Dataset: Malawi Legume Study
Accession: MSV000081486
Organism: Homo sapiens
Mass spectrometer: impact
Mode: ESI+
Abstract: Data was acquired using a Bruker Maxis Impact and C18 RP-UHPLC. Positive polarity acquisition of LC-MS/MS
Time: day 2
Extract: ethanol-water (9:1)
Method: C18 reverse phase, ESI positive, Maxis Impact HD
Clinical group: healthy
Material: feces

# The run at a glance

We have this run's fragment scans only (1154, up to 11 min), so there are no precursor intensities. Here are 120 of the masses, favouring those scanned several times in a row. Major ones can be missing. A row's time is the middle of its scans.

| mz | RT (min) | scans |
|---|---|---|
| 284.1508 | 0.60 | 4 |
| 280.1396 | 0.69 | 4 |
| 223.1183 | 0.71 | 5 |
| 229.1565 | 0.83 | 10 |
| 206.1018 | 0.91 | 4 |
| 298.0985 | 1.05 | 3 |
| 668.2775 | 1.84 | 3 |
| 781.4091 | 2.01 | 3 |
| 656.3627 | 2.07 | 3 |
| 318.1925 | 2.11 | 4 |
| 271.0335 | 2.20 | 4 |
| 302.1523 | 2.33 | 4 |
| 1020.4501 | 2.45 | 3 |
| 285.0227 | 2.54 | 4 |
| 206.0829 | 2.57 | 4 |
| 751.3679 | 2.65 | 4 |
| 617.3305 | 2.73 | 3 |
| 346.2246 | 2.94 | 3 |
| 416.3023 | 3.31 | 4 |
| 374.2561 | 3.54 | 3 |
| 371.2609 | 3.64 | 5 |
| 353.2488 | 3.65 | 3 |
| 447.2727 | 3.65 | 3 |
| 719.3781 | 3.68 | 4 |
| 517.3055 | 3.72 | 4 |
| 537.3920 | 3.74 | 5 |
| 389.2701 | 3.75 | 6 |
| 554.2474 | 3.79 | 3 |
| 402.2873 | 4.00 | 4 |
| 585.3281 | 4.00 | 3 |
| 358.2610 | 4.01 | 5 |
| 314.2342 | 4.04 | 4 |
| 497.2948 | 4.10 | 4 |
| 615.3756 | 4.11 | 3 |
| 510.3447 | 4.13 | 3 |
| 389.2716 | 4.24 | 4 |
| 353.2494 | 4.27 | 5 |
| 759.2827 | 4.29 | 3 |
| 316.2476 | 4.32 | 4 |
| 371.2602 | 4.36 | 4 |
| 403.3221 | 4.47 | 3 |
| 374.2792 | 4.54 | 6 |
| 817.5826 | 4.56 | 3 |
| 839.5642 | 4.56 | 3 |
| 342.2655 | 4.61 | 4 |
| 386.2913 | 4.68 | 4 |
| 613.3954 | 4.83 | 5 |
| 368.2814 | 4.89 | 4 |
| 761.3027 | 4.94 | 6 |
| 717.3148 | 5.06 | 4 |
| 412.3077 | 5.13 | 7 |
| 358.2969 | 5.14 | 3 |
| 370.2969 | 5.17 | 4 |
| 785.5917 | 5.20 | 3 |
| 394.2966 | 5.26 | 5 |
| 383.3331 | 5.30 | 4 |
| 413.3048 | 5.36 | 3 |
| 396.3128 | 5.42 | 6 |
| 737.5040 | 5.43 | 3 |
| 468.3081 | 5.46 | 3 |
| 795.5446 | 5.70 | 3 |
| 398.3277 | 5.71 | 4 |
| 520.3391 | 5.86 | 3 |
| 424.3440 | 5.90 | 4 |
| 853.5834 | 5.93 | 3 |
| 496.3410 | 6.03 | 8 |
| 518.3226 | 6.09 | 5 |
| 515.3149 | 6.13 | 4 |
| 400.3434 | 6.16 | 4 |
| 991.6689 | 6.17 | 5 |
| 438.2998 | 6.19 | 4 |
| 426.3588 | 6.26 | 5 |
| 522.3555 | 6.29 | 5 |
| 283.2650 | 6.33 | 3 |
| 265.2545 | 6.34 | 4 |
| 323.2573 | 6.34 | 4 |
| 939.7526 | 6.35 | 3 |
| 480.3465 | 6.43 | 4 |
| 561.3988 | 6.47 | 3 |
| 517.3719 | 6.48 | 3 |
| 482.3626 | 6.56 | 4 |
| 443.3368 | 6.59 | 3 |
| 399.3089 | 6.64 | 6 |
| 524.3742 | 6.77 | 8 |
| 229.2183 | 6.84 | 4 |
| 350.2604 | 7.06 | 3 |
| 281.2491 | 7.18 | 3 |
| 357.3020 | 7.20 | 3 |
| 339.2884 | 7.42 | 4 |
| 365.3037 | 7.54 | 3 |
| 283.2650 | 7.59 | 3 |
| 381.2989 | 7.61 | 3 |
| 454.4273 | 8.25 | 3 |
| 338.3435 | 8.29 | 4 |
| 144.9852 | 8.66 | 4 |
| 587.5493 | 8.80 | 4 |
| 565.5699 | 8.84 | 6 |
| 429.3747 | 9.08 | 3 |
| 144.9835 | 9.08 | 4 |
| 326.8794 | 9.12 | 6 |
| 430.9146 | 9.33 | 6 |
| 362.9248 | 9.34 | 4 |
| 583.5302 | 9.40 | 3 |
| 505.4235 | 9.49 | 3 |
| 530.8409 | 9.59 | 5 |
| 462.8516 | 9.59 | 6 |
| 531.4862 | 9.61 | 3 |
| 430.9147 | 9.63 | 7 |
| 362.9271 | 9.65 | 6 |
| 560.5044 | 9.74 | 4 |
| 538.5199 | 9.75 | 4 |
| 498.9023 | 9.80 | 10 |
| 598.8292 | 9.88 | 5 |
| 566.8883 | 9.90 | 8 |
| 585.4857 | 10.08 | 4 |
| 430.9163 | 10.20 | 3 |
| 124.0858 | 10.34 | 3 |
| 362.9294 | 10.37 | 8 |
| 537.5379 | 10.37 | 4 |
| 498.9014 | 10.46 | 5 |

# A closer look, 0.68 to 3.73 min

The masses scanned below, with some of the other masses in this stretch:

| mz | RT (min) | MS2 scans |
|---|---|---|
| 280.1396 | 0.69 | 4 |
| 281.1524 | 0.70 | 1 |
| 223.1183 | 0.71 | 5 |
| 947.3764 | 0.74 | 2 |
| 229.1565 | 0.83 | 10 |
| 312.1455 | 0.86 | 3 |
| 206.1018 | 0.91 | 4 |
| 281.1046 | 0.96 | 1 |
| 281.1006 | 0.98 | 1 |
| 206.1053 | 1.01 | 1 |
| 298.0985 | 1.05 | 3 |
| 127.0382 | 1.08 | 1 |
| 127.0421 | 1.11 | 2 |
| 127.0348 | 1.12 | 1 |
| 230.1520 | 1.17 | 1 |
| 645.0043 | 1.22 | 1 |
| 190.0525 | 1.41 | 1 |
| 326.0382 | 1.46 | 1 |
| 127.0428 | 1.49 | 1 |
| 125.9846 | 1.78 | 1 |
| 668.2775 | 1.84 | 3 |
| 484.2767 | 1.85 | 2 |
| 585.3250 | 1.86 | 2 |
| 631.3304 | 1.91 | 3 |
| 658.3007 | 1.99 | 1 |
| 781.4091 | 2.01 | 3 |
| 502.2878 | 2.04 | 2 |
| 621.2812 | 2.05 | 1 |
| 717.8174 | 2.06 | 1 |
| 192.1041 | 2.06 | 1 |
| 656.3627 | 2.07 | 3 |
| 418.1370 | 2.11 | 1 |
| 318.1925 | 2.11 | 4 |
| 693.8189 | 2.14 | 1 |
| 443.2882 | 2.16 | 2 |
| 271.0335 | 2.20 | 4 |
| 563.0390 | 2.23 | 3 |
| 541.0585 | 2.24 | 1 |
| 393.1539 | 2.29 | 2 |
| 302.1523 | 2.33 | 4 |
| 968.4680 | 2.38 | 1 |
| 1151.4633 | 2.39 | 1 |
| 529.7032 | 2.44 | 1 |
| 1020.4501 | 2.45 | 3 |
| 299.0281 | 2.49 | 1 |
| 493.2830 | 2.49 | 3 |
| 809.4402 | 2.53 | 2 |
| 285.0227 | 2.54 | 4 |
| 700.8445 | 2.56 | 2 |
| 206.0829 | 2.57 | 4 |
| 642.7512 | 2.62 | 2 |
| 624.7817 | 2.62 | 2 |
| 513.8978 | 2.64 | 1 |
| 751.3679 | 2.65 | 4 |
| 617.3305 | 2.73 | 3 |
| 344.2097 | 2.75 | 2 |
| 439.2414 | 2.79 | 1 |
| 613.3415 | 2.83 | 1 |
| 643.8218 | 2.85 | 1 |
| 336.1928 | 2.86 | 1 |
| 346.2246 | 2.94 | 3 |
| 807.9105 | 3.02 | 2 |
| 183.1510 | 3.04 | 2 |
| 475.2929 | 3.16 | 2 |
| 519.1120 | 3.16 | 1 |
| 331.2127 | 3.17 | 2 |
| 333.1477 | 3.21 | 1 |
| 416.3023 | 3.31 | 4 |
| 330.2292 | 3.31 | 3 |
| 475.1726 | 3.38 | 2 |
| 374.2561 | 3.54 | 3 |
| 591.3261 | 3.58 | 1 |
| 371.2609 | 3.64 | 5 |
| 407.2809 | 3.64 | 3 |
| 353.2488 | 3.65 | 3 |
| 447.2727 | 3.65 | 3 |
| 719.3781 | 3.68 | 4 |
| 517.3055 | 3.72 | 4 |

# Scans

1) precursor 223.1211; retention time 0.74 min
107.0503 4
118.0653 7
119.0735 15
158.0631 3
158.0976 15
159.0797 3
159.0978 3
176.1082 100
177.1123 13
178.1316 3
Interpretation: Small ions: 158.0976 C11H12N+, 118.0653 C8H8N+. Formula: undetermined. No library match.

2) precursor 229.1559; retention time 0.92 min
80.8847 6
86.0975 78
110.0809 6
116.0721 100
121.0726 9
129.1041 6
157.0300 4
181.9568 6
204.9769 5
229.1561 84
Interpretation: Composition C11H21N2O3+; not identified further. A better scan would help confirm this.

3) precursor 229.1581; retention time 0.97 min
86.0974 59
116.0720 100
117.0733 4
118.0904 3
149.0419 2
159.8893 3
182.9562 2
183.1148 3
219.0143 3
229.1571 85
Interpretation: Formula: undetermined. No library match.

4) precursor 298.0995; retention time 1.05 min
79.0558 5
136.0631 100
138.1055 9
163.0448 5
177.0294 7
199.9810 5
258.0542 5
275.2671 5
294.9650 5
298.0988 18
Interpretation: [M+H]+ of C11H15N5O3S; best candidate, uncertain: 5'-methylthioadenosine, CSCC1OC(n2cnc3c(N)ncnc32)C(O)C1O. A better scan would help confirm this. Confidence 0.52.
Possible structures for C11H15N5O3S [M+H]+ (probability): 0.52 5'-methylthioadenosine, CSCC1OC(n2cnc3c(N)ncnc32)C(O)C1O | 0.07 CSC1C(O)C(CO)OC1n1cnc2c(N)ncnc21 | 0.41 not listed
Peak assignments: 298.0988 C11H16N5O3S+ (precursor) | 177.0294 C8H5N2O3+

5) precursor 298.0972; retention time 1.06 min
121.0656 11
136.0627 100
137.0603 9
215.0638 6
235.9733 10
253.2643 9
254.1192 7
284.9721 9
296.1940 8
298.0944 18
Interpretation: [M+H]+ of C11H15N5O3S; best candidate, uncertain: 5'-methylthioadenosine, CSCC1OC(n2cnc3c(N)ncnc32)C(O)C1O. A better scan would help confirm this. Confidence 0.52.
Possible structures for C11H15N5O3S [M+H]+ (probability): 0.52 5'-methylthioadenosine, CSCC1OC(n2cnc3c(N)ncnc32)C(O)C1O | 0.12 CSC1C(O)C(CO)OC1n1cnc2c(N)ncnc21 | 0.05 CC1(n2cnc3c(N)ncnc32)OC(CO)C(O)C1S | 0.31 not listed
Peak assignments: 298.0944 C11H16N5O3S+ (precursor) | 137.0603 C8H9O2+ | 136.0627 C5H6N5+ | 121.0656 C8H9O+

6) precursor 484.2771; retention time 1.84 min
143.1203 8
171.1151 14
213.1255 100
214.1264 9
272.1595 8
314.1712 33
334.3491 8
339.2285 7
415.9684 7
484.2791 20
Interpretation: Ion formula probably C22H38N5O7+. Confidence 0.53.
Peak assignments: 484.2791 C22H38N5O7+ (precursor) | 339.2285 C18H31N2O4+ | 314.1712 C14H24N3O5+ | 272.1595 C12H22N3O4+

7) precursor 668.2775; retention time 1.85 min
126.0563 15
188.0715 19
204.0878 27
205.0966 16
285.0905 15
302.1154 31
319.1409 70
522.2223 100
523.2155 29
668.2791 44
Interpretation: Neutral losses: C6H10O4 to 522.2223. Small ions: 126.0563 C6H8NO2+. Formula: undetermined. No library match.

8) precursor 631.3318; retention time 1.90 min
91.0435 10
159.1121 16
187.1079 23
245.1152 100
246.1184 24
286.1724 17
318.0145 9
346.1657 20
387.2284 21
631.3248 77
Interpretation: Likely formula C27H46N6O11 ([M+H]+, ion C27H47N6O11+). A better scan would help confirm this. Confidence 0.80.
Peak assignments: 631.3248 C27H47N6O11+ (precursor) | 387.2284 C22H31N2O4+ | 286.1724 C8H24N5O6+ | 187.1079 C8H15N2O3+ | 159.1121 C7H15N2O2+

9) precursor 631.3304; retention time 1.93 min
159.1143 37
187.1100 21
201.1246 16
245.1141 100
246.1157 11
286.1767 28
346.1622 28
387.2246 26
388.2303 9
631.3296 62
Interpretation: Likely formula C27H46N6O11 ([M+H]+, ion C27H47N6O11+). Confidence 0.82.
Peak assignments: 631.3296 C27H47N6O11+ (precursor) | 346.1622 C14H24N3O7+ | 286.1767 C13H24N3O4+ | 201.1246 C9H17N2O3+

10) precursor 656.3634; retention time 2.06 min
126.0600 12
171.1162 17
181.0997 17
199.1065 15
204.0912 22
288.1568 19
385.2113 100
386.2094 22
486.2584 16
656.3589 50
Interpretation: Likely formula C29H49N7O10 ([M+H]+, ion C29H50N7O10+). Confidence 0.85. Class: Polypeptides. A better scan would help confirm this.
Possible structures for C29H49N7O10 [M+H]+ (probability): 0.12 CC(N)C(=O)NC(C(=O)NC(C(=O)N1CCCC1C(=O)N1CCCC1C(=O)NC(C(=O)NC(C)C(=O)O)C(C)O)C(C)O)C(C)C (in silico) | 0.88 not listed
Peak assignments: 656.3589 C29H50N7O10+ (precursor) | 171.1162 C13H15+

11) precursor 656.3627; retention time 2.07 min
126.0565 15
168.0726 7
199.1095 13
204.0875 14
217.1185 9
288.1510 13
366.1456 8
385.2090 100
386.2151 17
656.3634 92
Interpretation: Likely formula C29H49N7O10 ([M+H]+, ion C29H50N7O10+). Confidence 0.85. Class: Polypeptides. A better scan would help confirm this.
Possible structures for C29H49N7O10 [M+H]+ (probability): 0.12 CC(N)C(=O)NC(C(=O)NC(C(=O)N1CCCC1C(=O)N1CCCC1C(=O)NC(C(=O)NC(C)C(=O)O)C(C)O)C(C)O)C(C)C (in silico) | 0.88 not listed

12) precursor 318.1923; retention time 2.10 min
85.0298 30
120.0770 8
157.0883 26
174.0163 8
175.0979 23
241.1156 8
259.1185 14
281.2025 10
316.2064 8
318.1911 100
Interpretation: Ion formula probably C15H28NO6+.

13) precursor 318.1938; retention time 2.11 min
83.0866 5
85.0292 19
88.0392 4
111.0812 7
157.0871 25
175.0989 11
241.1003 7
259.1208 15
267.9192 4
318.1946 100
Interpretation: Neutral losses: C3H9N to 259.1208. Small ions: 111.0812 C7H11O+, 88.0392 C3H6NO2+, 85.0292 C4H5O2+, 83.0866 C6H11+. Formula: undetermined. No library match.

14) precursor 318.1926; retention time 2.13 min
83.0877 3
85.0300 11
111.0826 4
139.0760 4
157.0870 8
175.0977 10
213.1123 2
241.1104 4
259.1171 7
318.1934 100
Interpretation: Composition C15H28NO6+; not identified further. A better scan would help confirm this. Confidence 0.96.
Peak assignments: 318.1934 C15H28NO6+ (precursor) | 259.1171 C12H19O6+ (loss of C3H9N) | 213.1123 C11H17O4+ | 175.0977 C8H15O4+ | 157.0870 C8H13O3+ | 139.0760 C8H11O2+

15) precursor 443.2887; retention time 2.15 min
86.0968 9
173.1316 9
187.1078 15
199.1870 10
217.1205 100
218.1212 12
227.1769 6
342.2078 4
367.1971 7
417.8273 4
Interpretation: Ion formula probably C21H39N4O6+. A better scan would help confirm this. Confidence 0.72.
Peak assignments: 227.1769 C12H23N2O2+ | 187.1078 C8H15N2O3+ | 173.1316 C13H17+ | 86.0968 C5H12N+

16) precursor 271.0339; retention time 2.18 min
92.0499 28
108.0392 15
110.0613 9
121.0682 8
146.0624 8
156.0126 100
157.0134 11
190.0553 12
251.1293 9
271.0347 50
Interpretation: [M+H]+ of C9H10N4O2S2; best candidate, uncertain: sulfamethizole, Cc1nnc(NS(=O)(=O)c2ccc(N)cc2)s1. Confidence 0.56. Class: Benzene and substituted derivatives.
Possible structures for C9H10N4O2S2 [M+H]+ (probability): 0.56 sulfamethizole, Cc1nnc(NS(=O)(=O)c2ccc(N)cc2)s1 | 0.44 not listed
Peak assignments: 271.0347 C9H11N4O2S2+ (precursor) | 156.0126 C6H6NO2S+ | 110.0613 C6H8NO+ | 92.0499 C6H6N+

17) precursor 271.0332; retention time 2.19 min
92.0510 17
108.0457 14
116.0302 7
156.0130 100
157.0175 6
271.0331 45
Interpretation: sulfamethizole, Cc1nnc(NS(=O)(=O)c2ccc(N)cc2)s1; C9H10N4O2S2, [M+H]+. No standard was run.

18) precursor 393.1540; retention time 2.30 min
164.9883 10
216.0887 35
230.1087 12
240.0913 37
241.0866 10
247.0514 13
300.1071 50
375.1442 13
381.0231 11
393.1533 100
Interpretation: Ion formula probably C16H21N6O6+. A better scan would help confirm this. Confidence 0.71.
Possible structures for C16H20N6O6 [M+H]+ (probability): 0.31 COC(=O)NC(C(=O)OC)C(O)Cc1c(C)nc2n(C)c3nc[nH]c3c(=O)n12 | 0.69 not listed
Peak assignments: 393.1533 C16H21N6O6+ (precursor) | 375.1442 C16H19N6O5+ (loss of H2O) | 216.0887 C10H10N5O+

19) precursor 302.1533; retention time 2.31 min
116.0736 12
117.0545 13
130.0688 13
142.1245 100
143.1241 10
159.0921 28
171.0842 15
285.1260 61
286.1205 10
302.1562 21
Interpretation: Neutral losses: NH3 to 285.1260. Small ions: 117.0545 C5H9O3+. Formula: undetermined. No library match.

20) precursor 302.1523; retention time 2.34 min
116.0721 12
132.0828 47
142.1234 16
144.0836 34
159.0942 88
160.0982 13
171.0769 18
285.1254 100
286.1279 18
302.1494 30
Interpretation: [M+H]+ of C16H19N3O3; a weak lead is trp-pro, NC(Cc1c[nH]c2ccccc12)C(=O)N1CCCC1C(=O)O or something close to it. Much of the strong signal is not assigned to this ion.

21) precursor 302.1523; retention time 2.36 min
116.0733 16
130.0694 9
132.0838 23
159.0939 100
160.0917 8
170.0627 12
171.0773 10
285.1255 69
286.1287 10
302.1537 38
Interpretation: Composition C16H20N3O3+; not identified further. A better scan would help confirm this. Much of the strong signal is not assigned to this ion.

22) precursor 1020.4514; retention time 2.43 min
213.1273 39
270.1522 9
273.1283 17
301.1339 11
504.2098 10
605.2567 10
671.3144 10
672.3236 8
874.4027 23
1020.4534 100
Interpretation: Formula: undetermined. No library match.

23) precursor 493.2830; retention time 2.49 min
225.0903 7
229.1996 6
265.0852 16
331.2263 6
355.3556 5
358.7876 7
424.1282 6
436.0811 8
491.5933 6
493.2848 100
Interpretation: Ion formula probably C28H37N4O4+. A better scan would help confirm this.

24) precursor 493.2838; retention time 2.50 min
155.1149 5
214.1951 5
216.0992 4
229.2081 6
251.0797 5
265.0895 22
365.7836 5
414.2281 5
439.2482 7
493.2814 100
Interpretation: Ion formula probably C28H37N4O4+. A better scan would help confirm this.

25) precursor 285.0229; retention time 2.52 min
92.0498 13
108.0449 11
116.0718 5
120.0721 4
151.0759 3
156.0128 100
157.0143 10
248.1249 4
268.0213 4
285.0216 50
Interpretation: Composition C10H10ClN4O2S+; not identified further. A better scan would help confirm this.

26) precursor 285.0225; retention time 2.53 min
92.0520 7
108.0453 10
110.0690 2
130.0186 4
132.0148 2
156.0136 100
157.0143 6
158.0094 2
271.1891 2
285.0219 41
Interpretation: Composition C10H10ClN4O2S+; not identified further. A better scan would help confirm this. Much of the strong signal is not assigned to this ion.

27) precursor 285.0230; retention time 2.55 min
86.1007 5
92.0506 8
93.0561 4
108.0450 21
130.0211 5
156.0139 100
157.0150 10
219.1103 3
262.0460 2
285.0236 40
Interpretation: Composition C10H10ClN4O2S+; not identified further. A better scan would help confirm this. Much of the strong signal is not assigned to this ion.

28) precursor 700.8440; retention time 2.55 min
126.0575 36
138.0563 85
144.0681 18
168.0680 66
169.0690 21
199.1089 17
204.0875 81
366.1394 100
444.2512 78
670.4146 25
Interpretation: Small ions: 138.0563 C7H8NO2+. Formula: undetermined. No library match.

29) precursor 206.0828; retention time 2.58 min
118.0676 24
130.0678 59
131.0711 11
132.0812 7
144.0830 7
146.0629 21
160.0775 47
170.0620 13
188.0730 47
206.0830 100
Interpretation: Likely Indolelactic acid, O=C(O)C(O)Cc1c[nH]c2ccccc12 (C11H11NO3, [M+H]+).

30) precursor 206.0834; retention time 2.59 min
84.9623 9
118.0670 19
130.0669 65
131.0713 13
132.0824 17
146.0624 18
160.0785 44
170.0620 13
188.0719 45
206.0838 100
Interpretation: Neutral losses: H2O to 188.0719, CH2O2 to 160.0785, C2H4O2 to 146.0624, C2H2O3 to 132.0824. Formula: undetermined. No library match.

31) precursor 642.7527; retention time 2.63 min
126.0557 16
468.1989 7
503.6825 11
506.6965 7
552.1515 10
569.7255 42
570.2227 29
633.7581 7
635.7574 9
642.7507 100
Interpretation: Small ions: 126.0557 C6H8NO2+. Formula: undetermined. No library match.

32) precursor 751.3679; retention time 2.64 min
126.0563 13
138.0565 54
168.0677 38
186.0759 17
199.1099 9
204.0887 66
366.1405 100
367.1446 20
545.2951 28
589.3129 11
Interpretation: Neutral losses: C6H10O5 to 589.3129. Small ions: 126.0563 C6H8NO2+. Formula: undetermined. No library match.

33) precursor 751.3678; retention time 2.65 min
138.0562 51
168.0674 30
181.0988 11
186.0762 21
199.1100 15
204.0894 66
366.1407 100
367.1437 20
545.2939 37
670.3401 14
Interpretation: Small ions: 138.0562 C7H8NO2+. Formula: undetermined. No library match.

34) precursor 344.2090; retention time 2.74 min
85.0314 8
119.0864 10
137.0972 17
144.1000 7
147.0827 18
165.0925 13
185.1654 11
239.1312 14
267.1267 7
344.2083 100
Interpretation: Small ions: 137.0972 C9H13O+, 119.0864 C9H11+. Formula: undetermined. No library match.

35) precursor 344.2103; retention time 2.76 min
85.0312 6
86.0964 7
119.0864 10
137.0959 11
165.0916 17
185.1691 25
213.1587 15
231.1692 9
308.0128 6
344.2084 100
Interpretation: Small ions: 119.0864 C9H11+, 86.0964 C5H12N+. Commonly read as 86.0964 (leucine or isoleucine immonium), though other structures fit. Formula: undetermined. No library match.

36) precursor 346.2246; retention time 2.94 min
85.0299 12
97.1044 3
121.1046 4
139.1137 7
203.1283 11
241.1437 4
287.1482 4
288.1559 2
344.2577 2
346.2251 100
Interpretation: Ion formula probably C17H32NO6+.

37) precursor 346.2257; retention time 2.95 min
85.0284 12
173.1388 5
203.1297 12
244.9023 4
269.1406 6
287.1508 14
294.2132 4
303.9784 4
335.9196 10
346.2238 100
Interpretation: Ion formula probably C17H32NO6+. A better scan would help confirm this.

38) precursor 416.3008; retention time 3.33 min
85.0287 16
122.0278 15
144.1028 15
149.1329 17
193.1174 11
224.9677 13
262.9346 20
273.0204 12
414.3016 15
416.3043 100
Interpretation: Lipid: CAR 15:1;O2 (C22H41NO6, [M+H]+).
Peak assignments: 149.1329 C11H17+ | 144.1028 C7H14NO2+ | 85.0287 C4H5O2+

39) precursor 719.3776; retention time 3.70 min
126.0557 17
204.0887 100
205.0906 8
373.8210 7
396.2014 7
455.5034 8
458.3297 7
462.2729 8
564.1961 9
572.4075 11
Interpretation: Small ions: 126.0557 C6H8NO2+. Formula: undetermined. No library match.

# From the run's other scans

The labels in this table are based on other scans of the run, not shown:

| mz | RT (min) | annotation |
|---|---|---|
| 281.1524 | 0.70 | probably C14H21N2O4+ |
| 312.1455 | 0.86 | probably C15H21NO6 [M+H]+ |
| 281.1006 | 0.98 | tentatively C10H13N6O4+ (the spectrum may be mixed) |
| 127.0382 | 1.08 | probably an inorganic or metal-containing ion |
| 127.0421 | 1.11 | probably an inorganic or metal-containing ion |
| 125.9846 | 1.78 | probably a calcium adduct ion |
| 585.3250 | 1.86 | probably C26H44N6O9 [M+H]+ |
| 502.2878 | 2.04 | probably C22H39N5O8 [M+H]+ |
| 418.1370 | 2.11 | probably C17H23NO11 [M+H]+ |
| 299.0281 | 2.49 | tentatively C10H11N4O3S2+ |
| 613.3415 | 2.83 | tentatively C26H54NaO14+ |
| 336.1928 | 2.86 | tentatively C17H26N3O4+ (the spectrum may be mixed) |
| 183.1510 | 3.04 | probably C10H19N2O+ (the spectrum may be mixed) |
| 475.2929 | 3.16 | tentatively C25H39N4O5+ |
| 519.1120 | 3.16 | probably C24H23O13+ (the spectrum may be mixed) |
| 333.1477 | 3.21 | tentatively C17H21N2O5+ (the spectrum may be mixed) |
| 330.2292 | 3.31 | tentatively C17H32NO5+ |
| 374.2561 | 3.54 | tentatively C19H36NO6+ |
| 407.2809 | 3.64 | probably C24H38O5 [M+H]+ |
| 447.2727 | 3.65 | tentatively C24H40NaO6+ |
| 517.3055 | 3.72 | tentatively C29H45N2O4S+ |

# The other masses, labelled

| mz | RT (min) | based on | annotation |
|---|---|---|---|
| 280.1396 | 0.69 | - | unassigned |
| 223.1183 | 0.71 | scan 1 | unassigned |
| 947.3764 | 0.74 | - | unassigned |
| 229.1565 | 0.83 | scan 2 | probably C11H21N2O3+ |
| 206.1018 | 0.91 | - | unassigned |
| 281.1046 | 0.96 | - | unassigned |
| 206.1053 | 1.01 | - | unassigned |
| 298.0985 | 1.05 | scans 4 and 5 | tentatively 5'-methylthioadenosine, C11H15N5O3S [M+H]+ |
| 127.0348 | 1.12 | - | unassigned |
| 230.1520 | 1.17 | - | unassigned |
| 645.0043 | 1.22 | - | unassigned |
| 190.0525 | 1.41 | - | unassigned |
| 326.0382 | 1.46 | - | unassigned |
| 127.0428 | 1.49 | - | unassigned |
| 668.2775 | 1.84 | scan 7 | unassigned |
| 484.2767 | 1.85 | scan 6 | tentatively C22H38N5O7+ |
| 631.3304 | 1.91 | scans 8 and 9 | probably C27H46N6O11 [M+H]+ |
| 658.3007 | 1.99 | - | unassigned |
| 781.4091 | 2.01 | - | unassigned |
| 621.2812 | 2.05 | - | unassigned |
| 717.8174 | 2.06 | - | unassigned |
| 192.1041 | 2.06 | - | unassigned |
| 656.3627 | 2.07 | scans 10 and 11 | probably C29H49N7O10 [M+H]+ |
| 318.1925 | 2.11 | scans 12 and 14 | tentatively C15H28NO6+ |
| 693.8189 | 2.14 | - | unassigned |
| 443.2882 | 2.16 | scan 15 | tentatively C21H39N4O6+ |
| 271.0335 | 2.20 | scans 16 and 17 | likely sulfamethizole, C9H10N4O2S2 [M+H]+, often an added standard |
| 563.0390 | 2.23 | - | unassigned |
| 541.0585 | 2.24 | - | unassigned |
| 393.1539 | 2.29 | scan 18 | tentatively C16H21N6O6+ |
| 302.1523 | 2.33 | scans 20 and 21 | tentatively trp-pro or an isomer, C16H19N3O3 [M+H]+ (the spectrum may be mixed) |
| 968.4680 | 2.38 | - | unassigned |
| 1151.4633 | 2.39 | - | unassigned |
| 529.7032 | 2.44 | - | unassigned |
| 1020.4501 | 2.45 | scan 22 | unassigned |
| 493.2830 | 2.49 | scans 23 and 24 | tentatively C28H37N4O4+ |
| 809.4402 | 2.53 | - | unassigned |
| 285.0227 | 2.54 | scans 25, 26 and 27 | probably C10H10ClN4O2S+ |
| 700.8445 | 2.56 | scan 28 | unassigned |
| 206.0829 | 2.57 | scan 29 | likely Indolelactic acid, C11H11NO3 [M+H]+ |
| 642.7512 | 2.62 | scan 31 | unassigned |
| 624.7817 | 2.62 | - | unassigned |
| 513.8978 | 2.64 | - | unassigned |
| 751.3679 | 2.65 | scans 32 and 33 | unassigned |
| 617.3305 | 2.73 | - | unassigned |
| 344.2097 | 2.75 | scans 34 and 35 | unassigned |
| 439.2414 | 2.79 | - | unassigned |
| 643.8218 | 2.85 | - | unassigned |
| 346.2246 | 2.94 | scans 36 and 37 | tentatively C17H32NO6+ |
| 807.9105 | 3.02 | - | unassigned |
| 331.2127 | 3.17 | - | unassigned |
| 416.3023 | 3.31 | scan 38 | CAR 15:1;O2, C22H41NO6 [M+H]+ |
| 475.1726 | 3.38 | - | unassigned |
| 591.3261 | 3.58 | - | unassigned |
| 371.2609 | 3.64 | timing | probably [M+H-2H2O]+ of the molecule that gives 407.2809 (C24H38O5) |
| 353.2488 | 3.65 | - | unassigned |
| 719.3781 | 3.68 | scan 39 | unassigned |

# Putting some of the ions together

- At 3.64 min, 2 masses probably come from one molecule, C24H38O5: 407.2809 [M+H]+ and 371.2609 [M+H-2H2O]+.